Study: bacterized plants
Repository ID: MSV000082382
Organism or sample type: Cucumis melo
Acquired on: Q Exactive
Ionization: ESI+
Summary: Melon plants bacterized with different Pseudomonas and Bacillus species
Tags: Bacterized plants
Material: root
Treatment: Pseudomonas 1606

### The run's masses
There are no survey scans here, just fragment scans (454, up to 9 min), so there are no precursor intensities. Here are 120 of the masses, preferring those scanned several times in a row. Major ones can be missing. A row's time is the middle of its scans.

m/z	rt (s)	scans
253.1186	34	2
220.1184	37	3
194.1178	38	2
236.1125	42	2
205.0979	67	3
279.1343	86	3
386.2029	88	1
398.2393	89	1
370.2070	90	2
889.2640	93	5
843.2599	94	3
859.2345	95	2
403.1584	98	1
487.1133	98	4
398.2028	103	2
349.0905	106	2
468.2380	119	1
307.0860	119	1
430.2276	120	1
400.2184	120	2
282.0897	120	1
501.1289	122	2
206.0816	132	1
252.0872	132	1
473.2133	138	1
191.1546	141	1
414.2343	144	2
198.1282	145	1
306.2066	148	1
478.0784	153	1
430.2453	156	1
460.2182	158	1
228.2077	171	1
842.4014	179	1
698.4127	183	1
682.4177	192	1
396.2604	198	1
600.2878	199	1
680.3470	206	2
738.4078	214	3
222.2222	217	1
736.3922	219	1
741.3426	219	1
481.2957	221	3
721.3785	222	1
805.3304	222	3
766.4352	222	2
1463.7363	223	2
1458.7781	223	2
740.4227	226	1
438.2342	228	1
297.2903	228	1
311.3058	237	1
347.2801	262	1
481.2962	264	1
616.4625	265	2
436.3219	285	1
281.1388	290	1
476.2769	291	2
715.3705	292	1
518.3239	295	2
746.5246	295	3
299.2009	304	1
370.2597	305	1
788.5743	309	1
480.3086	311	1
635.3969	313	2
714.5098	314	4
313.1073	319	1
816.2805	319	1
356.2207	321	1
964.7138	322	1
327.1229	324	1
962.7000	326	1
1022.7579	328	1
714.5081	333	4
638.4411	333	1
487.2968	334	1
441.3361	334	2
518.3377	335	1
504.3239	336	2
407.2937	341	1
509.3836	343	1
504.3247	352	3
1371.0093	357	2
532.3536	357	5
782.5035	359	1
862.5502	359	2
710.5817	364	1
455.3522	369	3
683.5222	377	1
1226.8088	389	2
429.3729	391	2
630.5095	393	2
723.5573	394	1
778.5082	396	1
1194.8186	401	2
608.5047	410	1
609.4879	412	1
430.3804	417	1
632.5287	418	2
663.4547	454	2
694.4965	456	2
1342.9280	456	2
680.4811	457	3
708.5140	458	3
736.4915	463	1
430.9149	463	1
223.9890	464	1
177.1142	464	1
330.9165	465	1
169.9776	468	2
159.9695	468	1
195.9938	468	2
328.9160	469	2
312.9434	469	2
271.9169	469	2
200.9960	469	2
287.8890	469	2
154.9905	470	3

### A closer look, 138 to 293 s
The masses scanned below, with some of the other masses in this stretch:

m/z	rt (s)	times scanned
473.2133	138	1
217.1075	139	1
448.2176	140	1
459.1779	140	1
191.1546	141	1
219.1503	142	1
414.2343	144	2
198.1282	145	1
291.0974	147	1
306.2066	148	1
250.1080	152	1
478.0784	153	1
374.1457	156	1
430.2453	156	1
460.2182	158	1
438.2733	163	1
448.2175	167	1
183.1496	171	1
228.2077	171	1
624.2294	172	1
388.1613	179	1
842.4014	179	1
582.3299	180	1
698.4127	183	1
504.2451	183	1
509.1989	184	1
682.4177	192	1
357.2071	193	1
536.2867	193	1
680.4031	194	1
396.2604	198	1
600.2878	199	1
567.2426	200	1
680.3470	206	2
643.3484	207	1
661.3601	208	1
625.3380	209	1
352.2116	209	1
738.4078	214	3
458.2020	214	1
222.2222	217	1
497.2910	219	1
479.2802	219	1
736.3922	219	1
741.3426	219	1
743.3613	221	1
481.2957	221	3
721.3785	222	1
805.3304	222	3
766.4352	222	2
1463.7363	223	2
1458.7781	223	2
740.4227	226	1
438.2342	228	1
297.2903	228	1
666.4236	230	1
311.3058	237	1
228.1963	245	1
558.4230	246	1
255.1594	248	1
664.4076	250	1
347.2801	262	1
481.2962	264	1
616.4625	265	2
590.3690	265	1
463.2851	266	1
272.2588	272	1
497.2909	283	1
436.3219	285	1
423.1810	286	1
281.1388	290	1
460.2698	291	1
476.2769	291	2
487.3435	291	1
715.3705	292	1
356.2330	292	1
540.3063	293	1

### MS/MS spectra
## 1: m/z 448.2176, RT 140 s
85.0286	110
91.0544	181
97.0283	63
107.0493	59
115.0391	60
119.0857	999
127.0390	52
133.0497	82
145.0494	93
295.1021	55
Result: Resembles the [M+NH4]+ spectrum of Rosarin (OCC1OC(OCC2OC(OCC=Cc3ccccc3)C(O)C(O)C2O)C(O)C1O, m/z 446.2021); the precursor differs by +H2. Ion C20H34NO10+, neutral C20H30O10. The formula is firmer than the structure.
Peak assignments: 85.0286 = C4H5O2+; 91.0544 = C7H7+; 97.0283 = C5H5O2+; 119.0857 = C9H11+; 127.0390 = C6H7O3+; 133.0497 = C5H9O4+; 145.0494 = C6H9O4+

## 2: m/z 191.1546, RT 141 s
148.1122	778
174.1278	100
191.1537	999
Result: C12H19N2+; most likely C12H18N2 as [M+H]+. No structure assigned.
Peak assignments: 148.1122 = C10H14N+ loss of C2H5N; 174.1278 = C12H16N+ loss of NH3; 191.1537 = precursor

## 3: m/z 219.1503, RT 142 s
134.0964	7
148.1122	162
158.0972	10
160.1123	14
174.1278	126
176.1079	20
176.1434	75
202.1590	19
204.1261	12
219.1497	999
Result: C13H19N2O+; most likely C13H18N2O as [M+H]+. No structure assigned.
Peak assignments: 134.0964 = C9H12N+ loss of C4H7NO; 148.1122 = C10H14N+ loss of C3H5NO; 158.0972 = C11H12N+ loss of C2H7NO; 160.1123 = C11H14N+ loss of C2H5NO; 174.1278 = C12H16N+ loss of CH3NO; 176.1079 = C11H14NO+ loss of C2H5N; 176.1434 = C12H18N+ loss of HNCO; 219.1497 = precursor

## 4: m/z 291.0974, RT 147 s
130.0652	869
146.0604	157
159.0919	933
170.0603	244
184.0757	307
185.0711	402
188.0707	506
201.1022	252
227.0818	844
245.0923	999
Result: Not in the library, but it fragments like 3-hydroxypropionyl tryptophan (O=C(CCO)NC(Cc1c[nH]c2ccccc12)C(=O)O) offset by +13.9793 = +O -H2. Likely C14H14N2O5, observed as [M+H]+. The link is tentative.
Peak assignments: 130.0652 = C9H8N+; 146.0604 = C9H8NO+; 159.0919 = C10H11N2+; 170.0603 = C11H8NO+; 184.0757 = C12H10NO+; 188.0707 = C11H10NO2+; 227.0818 = C13H11N2O2+ loss of CH2O2 + H2O; 245.0923 = C13H13N2O3+ loss of CH2O2

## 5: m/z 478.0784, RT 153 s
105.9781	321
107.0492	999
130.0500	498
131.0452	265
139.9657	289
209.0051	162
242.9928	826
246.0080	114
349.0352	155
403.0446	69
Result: C17H24N3O7S3+; most likely C17H23N3O7S3 as [M+H]+. No structure assigned. Likely class: Carboxylic acids and derivatives.
Candidates for C17H23N3O7S3 [M+H]+, with the chance of each: NC(CCC(=O)NC(CSSSCc1ccc(O)cc1)C(=O)NCC(=O)O)C(=O)O (in silico), p=0.11; none of these, p=0.89
Peak assignments: 107.0492 = C7H7O+; 130.0500 = C5H8NO3+; 131.0452 = C4H7N2O3+; 139.9657 = CH2NO5S+; 246.0080 = C8H8NO6S+; 349.0352 = C12H17N2O4S3+; 403.0446 = C15H19N2O5S3+ loss of C2H5NO2

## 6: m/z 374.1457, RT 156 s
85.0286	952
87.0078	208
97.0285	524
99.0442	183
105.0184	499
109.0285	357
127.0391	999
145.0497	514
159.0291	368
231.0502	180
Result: C16H24NO9+; most likely C16H20O9 as [M+NH4]+. No structure assigned.
Peak assignments: 85.0286 = C4H5O2+; 87.0078 = C3H3O3+; 97.0285 = C5H5O2+; 99.0442 = C5H7O2+; 105.0184 = C3H5O4+; 109.0285 = C6H5O2+; 127.0391 = C6H7O3+; 145.0497 = C6H9O4+; 159.0291 = C6H7O5+; 231.0502 = C9H11O7+

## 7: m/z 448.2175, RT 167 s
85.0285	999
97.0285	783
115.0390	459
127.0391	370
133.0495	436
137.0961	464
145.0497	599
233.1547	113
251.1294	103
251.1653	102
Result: C20H34NO10+; most likely C20H30O10 as [M+NH4]+. No structure assigned.
Peak assignments: 85.0285 = C4H5O2+; 97.0285 = C5H5O2+; 115.0390 = C5H7O3+; 127.0391 = C6H7O3+; 133.0495 = C5H9O4+; 137.0961 = C9H13O+; 145.0497 = C6H9O4+; 233.1547 = C15H21O2+; 251.1294 = C14H19O4+; 251.1653 = C15H23O3+

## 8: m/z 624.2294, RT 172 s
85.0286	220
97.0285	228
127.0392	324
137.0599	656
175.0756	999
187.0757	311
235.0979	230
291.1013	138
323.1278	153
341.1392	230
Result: C29H38NO14+; most likely C29H34O14 as [M+NH4]+. No structure assigned. Likely class: Lignan glycosides.
Candidates for C29H34O14 [M+NH4]+, with the chance of each: COc1cc(C2OCC3C(c4ccc(OC5OC(COC(=O)CC(=O)O)C(O)C(O)C5O)c(OC)c4)OCC23)ccc1O (in silico), p=0.15; none of these, p=0.85
Peak assignments: 85.0286 = C4H5O2+; 97.0285 = C5H5O2+; 127.0392 = C6H7O3+; 137.0599 = C8H9O2+; 175.0756 = C11H11O2+; 187.0757 = C12H11O2+; 235.0979 = C13H15O4+; 291.1013 = C19H15O3+; 323.1278 = C20H19O4+; 341.1392 = C20H21O5+

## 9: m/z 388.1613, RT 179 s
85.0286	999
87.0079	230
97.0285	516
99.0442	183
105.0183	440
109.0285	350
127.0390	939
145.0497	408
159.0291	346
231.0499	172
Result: C17H26NO9+; most likely C17H22O9 as [M+NH4]+. No structure assigned.
Candidates for C17H22O9 [M+NH4]+, with the chance of each: O=C(O)CC(=O)OCC1OC(OCCc2ccccc2)C(O)C(O)C1O (in silico), p=0.15; none of these, p=0.85
Peak assignments: 85.0286 = C4H5O2+; 87.0079 = C3H3O3+; 97.0285 = C5H5O2+; 99.0442 = C5H7O2+; 105.0183 = C3H5O4+; 109.0285 = C6H5O2+; 127.0390 = C6H7O3+; 145.0497 = C6H9O4+; 159.0291 = C6H7O5+; 231.0499 = C9H11O7+

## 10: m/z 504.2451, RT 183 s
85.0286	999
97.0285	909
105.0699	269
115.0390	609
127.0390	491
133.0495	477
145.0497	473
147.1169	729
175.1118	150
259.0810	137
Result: C23H38NO11+; most likely C23H34O11 as [M+NH4]+. No structure assigned.
Peak assignments: 85.0286 = C4H5O2+; 97.0285 = C5H5O2+; 105.0699 = C8H9+; 115.0390 = C5H7O3+; 127.0390 = C6H7O3+; 133.0495 = C5H9O4+; 145.0497 = C6H9O4+; 147.1169 = C11H15+; 175.1118 = C12H15O+; 259.0810 = C11H15O7+

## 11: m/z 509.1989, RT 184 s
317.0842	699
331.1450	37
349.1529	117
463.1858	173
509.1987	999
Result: Appears at about the same time as scan 10, and the two masses fit one molecule, C23H34O11, as [M+NH4]+ there and [M+Na]+ here. That would make the ion C23H34NaO11+.
Peak assignments: 317.0842 = C11H18NaO9+; 509.1987 = precursor

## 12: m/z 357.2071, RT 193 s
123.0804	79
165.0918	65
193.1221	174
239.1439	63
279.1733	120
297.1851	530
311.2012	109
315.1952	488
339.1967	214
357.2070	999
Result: The ion is C22H29O4+.
Peak assignments: 123.0804 = C8H11O+; 165.0918 = C10H13O2+; 193.1221 = C12H17O2+; 239.1439 = C17H19O+; 279.1733 = C20H23O+ loss of C2H6O3; 297.1851 = C20H25O2+ loss of C2H4O2; 311.2012 = C21H27O2+ loss of CH2O2; 315.1952 = C20H27O3+ loss of C2H2O; 339.1967 = C22H27O3+ loss of H2O; 357.2070 = precursor

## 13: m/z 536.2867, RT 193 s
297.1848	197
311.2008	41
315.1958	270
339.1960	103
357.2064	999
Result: C28H42NO9+; most likely C28H38O9 as [M+NH4]+. No structure assigned.
Peak assignments: 297.1848 = C20H25O2+; 311.2008 = C21H27O2+; 315.1958 = C20H27O3+; 339.1960 = C22H27O3+; 357.2064 = C22H29O4+

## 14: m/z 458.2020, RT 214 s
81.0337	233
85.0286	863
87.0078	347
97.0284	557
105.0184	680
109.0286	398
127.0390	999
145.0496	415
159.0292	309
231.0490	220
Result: C21H32NO10+; most likely C21H28O10 as [M+NH4]+. No structure assigned.
Peak assignments: 81.0337 = C5H5O+; 85.0286 = C4H5O2+; 87.0078 = C3H3O3+; 97.0284 = C5H5O2+; 105.0184 = C3H5O4+; 109.0286 = C6H5O2+; 127.0390 = C6H7O3+; 145.0496 = C6H9O4+; 159.0292 = C6H7O5+; 231.0490 = C9H11O7+

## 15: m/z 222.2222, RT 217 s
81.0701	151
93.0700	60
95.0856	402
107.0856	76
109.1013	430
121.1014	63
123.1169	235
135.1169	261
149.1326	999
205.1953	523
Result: The ion is C15H28N+.
Peak assignments: 81.0701 = C6H9+; 93.0700 = C7H9+; 95.0856 = C7H11+; 107.0856 = C8H11+; 109.1013 = C8H13+; 121.1014 = C9H13+; 123.1169 = C9H15+ loss of C6H13N; 135.1169 = C10H15+ loss of C5H13N; 149.1326 = C11H17+ loss of C4H11N; 205.1953 = C15H25+ loss of NH3

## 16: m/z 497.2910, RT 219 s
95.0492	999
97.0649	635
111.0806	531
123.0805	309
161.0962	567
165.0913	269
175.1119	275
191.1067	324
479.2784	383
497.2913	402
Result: The ion is C30H41O6+. Likely class: Steroids and steroid derivatives.
Peak assignments: 95.0492 = C6H7O+; 97.0649 = C6H9O+; 111.0806 = C7H11O+; 123.0805 = C8H11O+; 161.0962 = C11H13O+; 165.0913 = C10H13O2+; 175.1119 = C12H15O+; 191.1067 = C12H15O2+; 479.2784 = C30H39O5+ loss of H2O; 497.2913 = precursor

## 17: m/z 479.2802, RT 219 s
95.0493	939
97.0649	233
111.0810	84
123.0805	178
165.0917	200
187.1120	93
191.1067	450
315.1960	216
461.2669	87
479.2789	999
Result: The ion is C30H39O5+. Likely class: Steroids and steroid derivatives.
Peak assignments: 95.0493 = C6H7O+; 97.0649 = C6H9O+; 111.0810 = C7H11O+; 123.0805 = C8H11O+; 165.0917 = C10H13O2+; 187.1120 = C13H15O+; 191.1067 = C12H15O2+; 315.1960 = C20H27O3+; 461.2669 = C30H37O4+ loss of H2O; 479.2789 = precursor

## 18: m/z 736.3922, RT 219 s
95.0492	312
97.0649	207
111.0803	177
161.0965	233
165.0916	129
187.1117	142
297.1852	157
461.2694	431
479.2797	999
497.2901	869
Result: Likely Elaterinide, CC(=O)OC(C)(C)C=CC(=O)C(C)(O)C1C(O)CC2(C)C3CC=C4C(C=C(OC5OC(CO)C(O)C(O)C5O)C(=O)C4(C)C)C3(C)C(=O)CC12C or a close isomer (C38H54O13, [M+NH4]+). Likely class: Steroids and steroid derivatives.
Candidates for C38H54O13 [M+NH4]+, with the chance of each: Elaterinide, CC(=O)OC(C)(C)C=CC(=O)C(C)(O)C1C(O)CC2(C)C3CC=C4C(C=C(OC5OC(CO)C(O)C(O)C5O)C(=O)C4(C)C)C3(C)C(=O)CC12C, p=0.35; none of these, p=0.65
Peak assignments: 95.0492 = C6H7O+; 97.0649 = C6H9O+; 111.0803 = C7H11O+; 161.0965 = C11H13O+; 165.0916 = C10H13O2+; 187.1117 = C13H15O+; 297.1852 = C20H25O2+; 479.2797 = C30H39O5+; 497.2901 = C30H41O6+

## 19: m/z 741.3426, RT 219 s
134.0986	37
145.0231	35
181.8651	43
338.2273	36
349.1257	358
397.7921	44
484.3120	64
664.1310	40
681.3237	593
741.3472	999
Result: Tentatively Elaterinide, CC(=O)OC(C)(C)C=CC(=O)C(C)(O)C1C(O)CC2(C)C3CC=C4C(C=C(OC5OC(CO)C(O)C(O)C5O)C(=O)C4(C)C)C3(C)C(=O)CC12C or a related isomer (C38H54O13, [M+Na]+). This scan alone may not settle the call.
Peak assignments: 349.1257 = C16H22NaO7+; 681.3237 = C36H50NaO11+ loss of C2H4O2; 741.3472 = precursor

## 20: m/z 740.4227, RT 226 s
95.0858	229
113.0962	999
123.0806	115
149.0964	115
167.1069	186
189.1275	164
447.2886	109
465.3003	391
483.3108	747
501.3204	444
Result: C38H62NO13+; most likely C38H58O13 as [M+NH4]+. No structure assigned.
Candidates for C38H58O13 [M+NH4]+, with the chance of each: Arvenin II, CC(=O)OC(C)(C)CCC(=O)C(C)(O)C1C(O)CC2(C)C3CC=C4C(CC(OC5OC(CO)C(O)C(O)C5O)C(=O)C4(C)C)C3(C)C(=O)CC12C, p=0.26; none of these, p=0.74
Peak assignments: 95.0858 = C7H11+; 113.0962 = C7H13O+; 123.0806 = C8H11O+; 149.0964 = C10H13O+; 167.1069 = C10H15O2+; 189.1275 = C13H17O+; 483.3108 = C30H43O5+; 501.3204 = C30H45O6+

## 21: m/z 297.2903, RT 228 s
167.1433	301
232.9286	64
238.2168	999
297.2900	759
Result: The ion is C18H37N2O+.
Peak assignments: 167.1433 = C11H19O+; 238.2168 = C15H28NO+ loss of C3H9N; 297.2900 = precursor

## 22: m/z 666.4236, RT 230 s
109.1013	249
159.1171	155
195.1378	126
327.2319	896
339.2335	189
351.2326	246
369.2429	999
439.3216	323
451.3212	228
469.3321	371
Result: C36H60NO10+; most likely C36H56O10 as [M+NH4]+. No structure assigned.
Peak assignments: 109.1013 = C8H13+; 159.1171 = C12H15+; 195.1378 = C12H19O2+; 327.2319 = C22H31O2+; 339.2335 = C23H31O2+; 351.2326 = C24H31O2+; 369.2429 = C24H33O3+; 439.3216 = C29H43O3+; 469.3321 = C30H45O4+

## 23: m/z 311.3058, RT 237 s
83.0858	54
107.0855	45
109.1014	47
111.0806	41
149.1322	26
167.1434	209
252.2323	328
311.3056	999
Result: The ion is C19H39N2O+.
Peak assignments: 83.0858 = C6H11+; 107.0855 = C8H11+; 109.1014 = C8H13+; 111.0806 = C7H11O+; 149.1322 = C11H17+; 167.1434 = C11H19O+; 252.2323 = C16H30NO+ loss of C3H9N; 311.3056 = precursor

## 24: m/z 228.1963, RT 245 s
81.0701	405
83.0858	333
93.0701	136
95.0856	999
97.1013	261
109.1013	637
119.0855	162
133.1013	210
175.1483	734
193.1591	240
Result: The ion is C13H26NO2+. Likely class: Fatty Acyls.
Peak assignments: 81.0701 = C6H9+; 83.0858 = C6H11+; 93.0701 = C7H9+; 95.0856 = C7H11+; 97.1013 = C7H13+; 109.1013 = C8H13+; 119.0855 = C9H11+; 133.1013 = C10H13+; 175.1483 = C13H19+ loss of 2 H2O + NH3; 193.1591 = C13H21O+ loss of H2O + NH3

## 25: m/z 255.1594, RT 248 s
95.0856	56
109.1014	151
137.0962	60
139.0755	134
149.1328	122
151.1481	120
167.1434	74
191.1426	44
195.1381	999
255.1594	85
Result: The ion is C14H23O4+.
Peak assignments: 95.0856 = C7H11+; 109.1014 = C8H13+; 137.0962 = C9H13O+; 139.0755 = C8H11O2+; 149.1328 = C11H17+; 151.1481 = C11H19+; 167.1434 = C11H19O+ loss of C3H4O3; 191.1426 = C13H19O+ loss of CH2O2 + H2O; 195.1381 = C12H19O2+ loss of C2H4O2; 255.1594 = precursor

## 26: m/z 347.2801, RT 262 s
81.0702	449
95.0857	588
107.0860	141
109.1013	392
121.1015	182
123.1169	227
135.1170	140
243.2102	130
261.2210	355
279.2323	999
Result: C19H39O5+; most likely C19H38O5 as [M+H]+. No structure assigned. Likely class: Fatty Acyls.
Candidates for C19H38O5 [M+H]+, with the chance of each: methyl 9,10,18-trihydroxyoctadecanoate, COC(=O)CCCCCCCC(O)C(O)CCCCCCCCO, p=0.04; 9,18-dihydroxy-10-methoxyoctadecanoic acid, COC(CCCCCCCCO)C(O)CCCCCCCC(=O)O, p=0.04; 10,18-dihydroxy-9-methoxyoctadecanoic acid, COC(CCCCCCCC(=O)O)C(O)CCCCCCCCO, p=0.04; none of these, p=0.88
Peak assignments: 81.0702 = C6H9+; 95.0857 = C7H11+; 107.0860 = C8H11+; 109.1013 = C8H13+; 121.1015 = C9H13+; 123.1169 = C9H15+; 135.1170 = C10H15+; 243.2102 = C18H27+; 261.2210 = C18H29O+; 279.2323 = C18H31O2+

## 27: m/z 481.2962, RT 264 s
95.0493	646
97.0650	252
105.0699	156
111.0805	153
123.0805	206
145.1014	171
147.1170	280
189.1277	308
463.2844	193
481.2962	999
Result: The ion is C30H41O5+. Likely class: Steroids and steroid derivatives.
Peak assignments: 95.0493 = C6H7O+; 97.0650 = C6H9O+; 105.0699 = C8H9+; 111.0805 = C7H11O+; 123.0805 = C8H11O+; 145.1014 = C11H13+; 147.1170 = C11H15+; 189.1277 = C13H17O+; 463.2844 = C30H39O4+ loss of H2O; 481.2962 = precursor

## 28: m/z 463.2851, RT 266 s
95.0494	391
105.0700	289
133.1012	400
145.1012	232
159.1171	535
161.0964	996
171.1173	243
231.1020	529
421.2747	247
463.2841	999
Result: The ion is C30H39O4+.
Peak assignments: 95.0494 = C6H7O+; 105.0700 = C8H9+; 133.1012 = C10H13+; 145.1012 = C11H13+; 159.1171 = C12H15+; 161.0964 = C11H13O+; 171.1173 = C13H15+; 231.1020 = C14H15O3+; 421.2747 = C28H37O3+ loss of C2H2O; 463.2841 = precursor

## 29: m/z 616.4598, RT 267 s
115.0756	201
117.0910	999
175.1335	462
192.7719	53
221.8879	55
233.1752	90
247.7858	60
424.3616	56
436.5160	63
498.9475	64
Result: PPG (10), CC(O)COC(C)COC(C)COC(C)COC(C)COC(C)COC(C)COC(C)COC(C)COC(C)CO or a close isomer (C30H62O11, [M+NH4]+). Likely class: Organooxygen compounds.
Candidates for C30H62O11 [M+NH4]+, with the chance of each: PPG (10), CC(O)COC(C)COC(C)COC(C)COC(C)COC(C)COC(C)COC(C)COC(C)COC(C)CO, p=0.46; CC(O)COC(C)COC(C)COC(C)COC(C)COCC(C)OCC(C)OCC(C)OCC(C)OCC(C)O, p=0.10; none of these, p=0.44
Peak assignments: 115.0756 = C6H11O2+; 117.0910 = C6H13O2+; 175.1335 = C9H19O3+; 233.1752 = C12H25O4+

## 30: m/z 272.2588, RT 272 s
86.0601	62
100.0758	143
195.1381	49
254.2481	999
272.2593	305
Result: C16H34NO2+; most likely C16H33NO2 as [M+H]+. No structure assigned.
Candidates for C16H33NO2 [M+H]+, with the chance of each: CCCCCCCCCCCCN1CCOC(O)C1 (in silico), p=0.11; none of these, p=0.89
Peak assignments: 86.0601 = C4H8NO+; 100.0758 = C5H10NO+; 254.2481 = C16H32NO+ loss of H2O; 272.2593 = precursor

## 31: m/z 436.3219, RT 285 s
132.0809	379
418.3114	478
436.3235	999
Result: The ion is C29H42NO2+.
Candidates for C29H41NO2 [M+H]+, with the chance of each: CC(=O)C1C(c2ccc(N(C)C)cc2)CC2C3CC=C4CC(O)CCC4(C)C3CCC21C, p=0.13; none of these, p=0.87
Peak assignments: 132.0809 = C9H10N+; 418.3114 = C29H40NO+ loss of H2O; 436.3235 = precursor

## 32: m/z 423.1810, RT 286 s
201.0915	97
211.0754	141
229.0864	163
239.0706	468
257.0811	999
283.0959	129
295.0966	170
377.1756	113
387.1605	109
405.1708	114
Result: The ion is C25H27O6+.
Peak assignments: 201.0915 = C13H13O2+; 211.0754 = C14H11O2+; 229.0864 = C14H13O3+; 239.0706 = C15H11O3+; 257.0811 = C15H13O4+; 283.0959 = C17H15O4+; 295.0966 = C18H15O4+; 377.1756 = C24H25O4+ loss of CH2O2; 387.1605 = C25H23O4+ loss of 2 H2O; 405.1708 = C25H25O5+ loss of H2O

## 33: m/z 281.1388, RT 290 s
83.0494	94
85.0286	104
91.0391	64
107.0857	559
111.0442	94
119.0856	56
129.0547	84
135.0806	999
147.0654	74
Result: The ion is C15H21O5+.
Candidates for C15H22O6 [M+H-H2O]+, with the chance of each: Cc1ccc(C2OC(CO)C(O)C(C(O)CO)O2)cc1C, p=0.09; Cc1ccc(C2OCC(O)C(C(O)C(O)CO)O2)c(C)c1, p=0.05; none of these, p=0.86
Peak assignments: 83.0494 = C5H7O+; 85.0286 = C4H5O2+; 91.0391 = C3H7O3+; 107.0857 = C8H11+; 111.0442 = C6H7O2+; 119.0856 = C9H11+; 129.0547 = C6H9O3+; 135.0806 = C9H11O+; 147.0654 = C6H11O4+

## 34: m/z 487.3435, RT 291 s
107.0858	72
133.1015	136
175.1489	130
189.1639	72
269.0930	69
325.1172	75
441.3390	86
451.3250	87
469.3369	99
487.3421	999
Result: The ion is C30H47O5+.
Candidates for C30H46O5 [M+H]+, with the chance of each: 24-Hydroxyglycyrrhetic acid, CC1(C(=O)O)CCC2(C)CCC3(C)C(=CC(=O)C4C5(C)CCC(O)C(C)(CO)C5CCC43C)C2C1, p=0.10; CC1(C(=O)O)CCC2(C)CCC3(C)C(=CC(=O)C4C5(C)CCC(O)(O)C(C)(C)C5CCC43C)C2C1, p=0.10; CC1(C(=O)O)CCC2(C)CC(O)C3(C)C(=CC(=O)C4C5(C)CCC(O)C(C)(C)C5CCC43C)C2C1, p=0.07; Glabric acid, CC12CCC3(C)C(=CC(=O)C4C5(C)CCC(O)C(C)(C)C5CCC43C)C1CC(C)(C(=O)O)C(O)C2, p=0.05; 18alpha-Hydroxyglycyrrhetic acid, CC1(C(=O)O)CCC2(C)CCC3(C)C(=CC(=O)C4C5(C)CCC(O)C(C)(C)C5CCC43C)C2(O)C1, p=0.04; none of these, p=0.64
Peak assignments: 107.0858 = C8H11+; 133.1015 = C10H13+; 175.1489 = C13H19+; 189.1639 = C14H21+; 441.3390 = C29H45O3+ loss of CH2O2; 487.3421 = precursor

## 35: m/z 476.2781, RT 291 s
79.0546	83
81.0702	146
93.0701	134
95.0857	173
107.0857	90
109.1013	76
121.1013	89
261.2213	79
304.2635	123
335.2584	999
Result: LPE 18:3, C23H42NO7P, [M+H]+; lysophosphatidylethanolamine by its class-specific fragments. The chain is known only by its carbons and double bonds.
Peak assignments: 79.0546 = C6H7+; 81.0702 = C6H9+; 93.0701 = C7H9+; 95.0857 = C7H11+; 107.0857 = C8H11+; 109.1013 = C8H13+; 121.1013 = C9H13+; 261.2213 = C18H29O+; 304.2635 = C20H34NO+; 335.2584 = C21H35O3+

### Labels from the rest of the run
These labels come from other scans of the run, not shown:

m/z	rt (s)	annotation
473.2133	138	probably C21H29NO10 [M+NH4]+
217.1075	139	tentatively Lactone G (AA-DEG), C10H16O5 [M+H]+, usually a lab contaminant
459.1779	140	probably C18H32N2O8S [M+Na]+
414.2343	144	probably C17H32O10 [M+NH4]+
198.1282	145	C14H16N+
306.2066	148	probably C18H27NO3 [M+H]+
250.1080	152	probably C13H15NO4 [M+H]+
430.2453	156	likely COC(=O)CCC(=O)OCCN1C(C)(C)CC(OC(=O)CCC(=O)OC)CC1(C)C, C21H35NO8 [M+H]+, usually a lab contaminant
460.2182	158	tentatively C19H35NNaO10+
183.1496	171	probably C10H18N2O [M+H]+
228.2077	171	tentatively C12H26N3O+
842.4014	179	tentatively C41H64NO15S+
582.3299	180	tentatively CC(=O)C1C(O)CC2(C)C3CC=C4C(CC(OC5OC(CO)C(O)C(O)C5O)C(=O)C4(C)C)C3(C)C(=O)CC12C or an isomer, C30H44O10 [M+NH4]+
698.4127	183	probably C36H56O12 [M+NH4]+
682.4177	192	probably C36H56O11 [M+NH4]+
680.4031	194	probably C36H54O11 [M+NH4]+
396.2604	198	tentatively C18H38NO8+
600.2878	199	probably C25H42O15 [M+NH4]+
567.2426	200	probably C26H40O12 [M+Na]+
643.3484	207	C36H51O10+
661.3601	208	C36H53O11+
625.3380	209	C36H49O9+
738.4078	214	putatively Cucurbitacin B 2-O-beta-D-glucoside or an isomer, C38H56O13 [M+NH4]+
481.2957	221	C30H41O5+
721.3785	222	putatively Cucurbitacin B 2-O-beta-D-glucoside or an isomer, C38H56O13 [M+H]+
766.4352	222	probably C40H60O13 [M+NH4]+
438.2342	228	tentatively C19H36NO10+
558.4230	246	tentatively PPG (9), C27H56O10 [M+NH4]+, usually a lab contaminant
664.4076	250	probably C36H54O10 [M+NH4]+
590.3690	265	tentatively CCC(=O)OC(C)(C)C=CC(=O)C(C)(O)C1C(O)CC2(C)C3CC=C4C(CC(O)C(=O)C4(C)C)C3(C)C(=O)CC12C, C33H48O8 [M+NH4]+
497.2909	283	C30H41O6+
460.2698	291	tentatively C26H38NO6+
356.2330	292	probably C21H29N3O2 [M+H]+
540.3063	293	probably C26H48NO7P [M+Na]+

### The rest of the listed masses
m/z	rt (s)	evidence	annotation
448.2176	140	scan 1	probably C20H30O10 [M+NH4]+
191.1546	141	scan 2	probably C12H18N2 [M+H]+
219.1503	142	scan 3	probably C13H18N2O [M+H]+
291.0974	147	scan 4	probably C14H14N2O5 [M+H]+
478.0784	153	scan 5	probably C17H23N3O7S3 [M+H]+
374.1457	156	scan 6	probably C16H20O9 [M+NH4]+
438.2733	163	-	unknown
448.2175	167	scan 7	probably C20H30O10 [M+NH4]+
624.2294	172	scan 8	probably C29H34O14 [M+NH4]+
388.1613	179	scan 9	probably C17H22O9 [M+NH4]+
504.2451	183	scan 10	probably C23H34O11 [M+NH4]+
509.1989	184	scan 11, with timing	probably [M+Na]+ of the molecule that gives 504.2451 (C23H34O11)
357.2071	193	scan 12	C22H29O4+
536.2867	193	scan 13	probably C28H38O9 [M+NH4]+
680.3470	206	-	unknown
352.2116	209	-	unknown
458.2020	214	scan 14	probably C21H28O10 [M+NH4]+
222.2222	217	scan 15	C15H28N+
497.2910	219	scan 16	C30H41O6+
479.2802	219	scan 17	C30H39O5+
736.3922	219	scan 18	likely Elaterinide or an isomer, C38H54O13 [M+NH4]+
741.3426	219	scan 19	tentatively Elaterinide or an isomer, C38H54O13 [M+Na]+
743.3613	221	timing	probably [M+Na]+ of the molecule that gives 721.3785 (putatively Cucurbitacin B 2-O-beta-D-glucoside or an isomer)
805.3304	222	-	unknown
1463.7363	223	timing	probably [2M+Na]+ of the molecule that gives 721.3785 (putatively Cucurbitacin B 2-O-beta-D-glucoside or an isomer)
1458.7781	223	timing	probably [2M+NH4]+ of the molecule that gives 721.3785 (putatively Cucurbitacin B 2-O-beta-D-glucoside or an isomer)
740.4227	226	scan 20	probably C38H58O13 [M+NH4]+
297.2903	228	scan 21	C18H37N2O+
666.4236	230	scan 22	probably C36H56O10 [M+NH4]+
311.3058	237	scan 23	C19H39N2O+
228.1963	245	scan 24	C13H26NO2+
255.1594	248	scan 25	C14H23O4+
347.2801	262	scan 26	probably C19H38O5 [M+H]+
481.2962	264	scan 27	C30H41O5+
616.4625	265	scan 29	PPG (10) or an isomer, C30H62O11 [M+NH4]+, usually a lab contaminant
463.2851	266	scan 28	C30H39O4+
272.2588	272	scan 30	probably C16H33NO2 [M+H]+
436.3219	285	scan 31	C29H42NO2+
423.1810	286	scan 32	C25H27O6+
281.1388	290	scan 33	C15H21O5+
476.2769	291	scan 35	LPE 18:3, C23H42NO7P [M+H]+
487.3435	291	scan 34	C30H47O5+
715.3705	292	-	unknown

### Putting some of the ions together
- At 183 s, 2 masses probably come from one molecule, C23H34O11: 504.2451 [M+NH4]+ and 509.1989 [M+Na]+.
- At 222 s, 4 masses probably come from one molecule, putatively Cucurbitacin B 2-O-beta-D-glucoside or an isomer (C38H56O13): 721.3785 [M+H]+, 743.3613 [M+Na]+, 1463.7363 [2M+Na]+ and 1458.7781 [2M+NH4]+.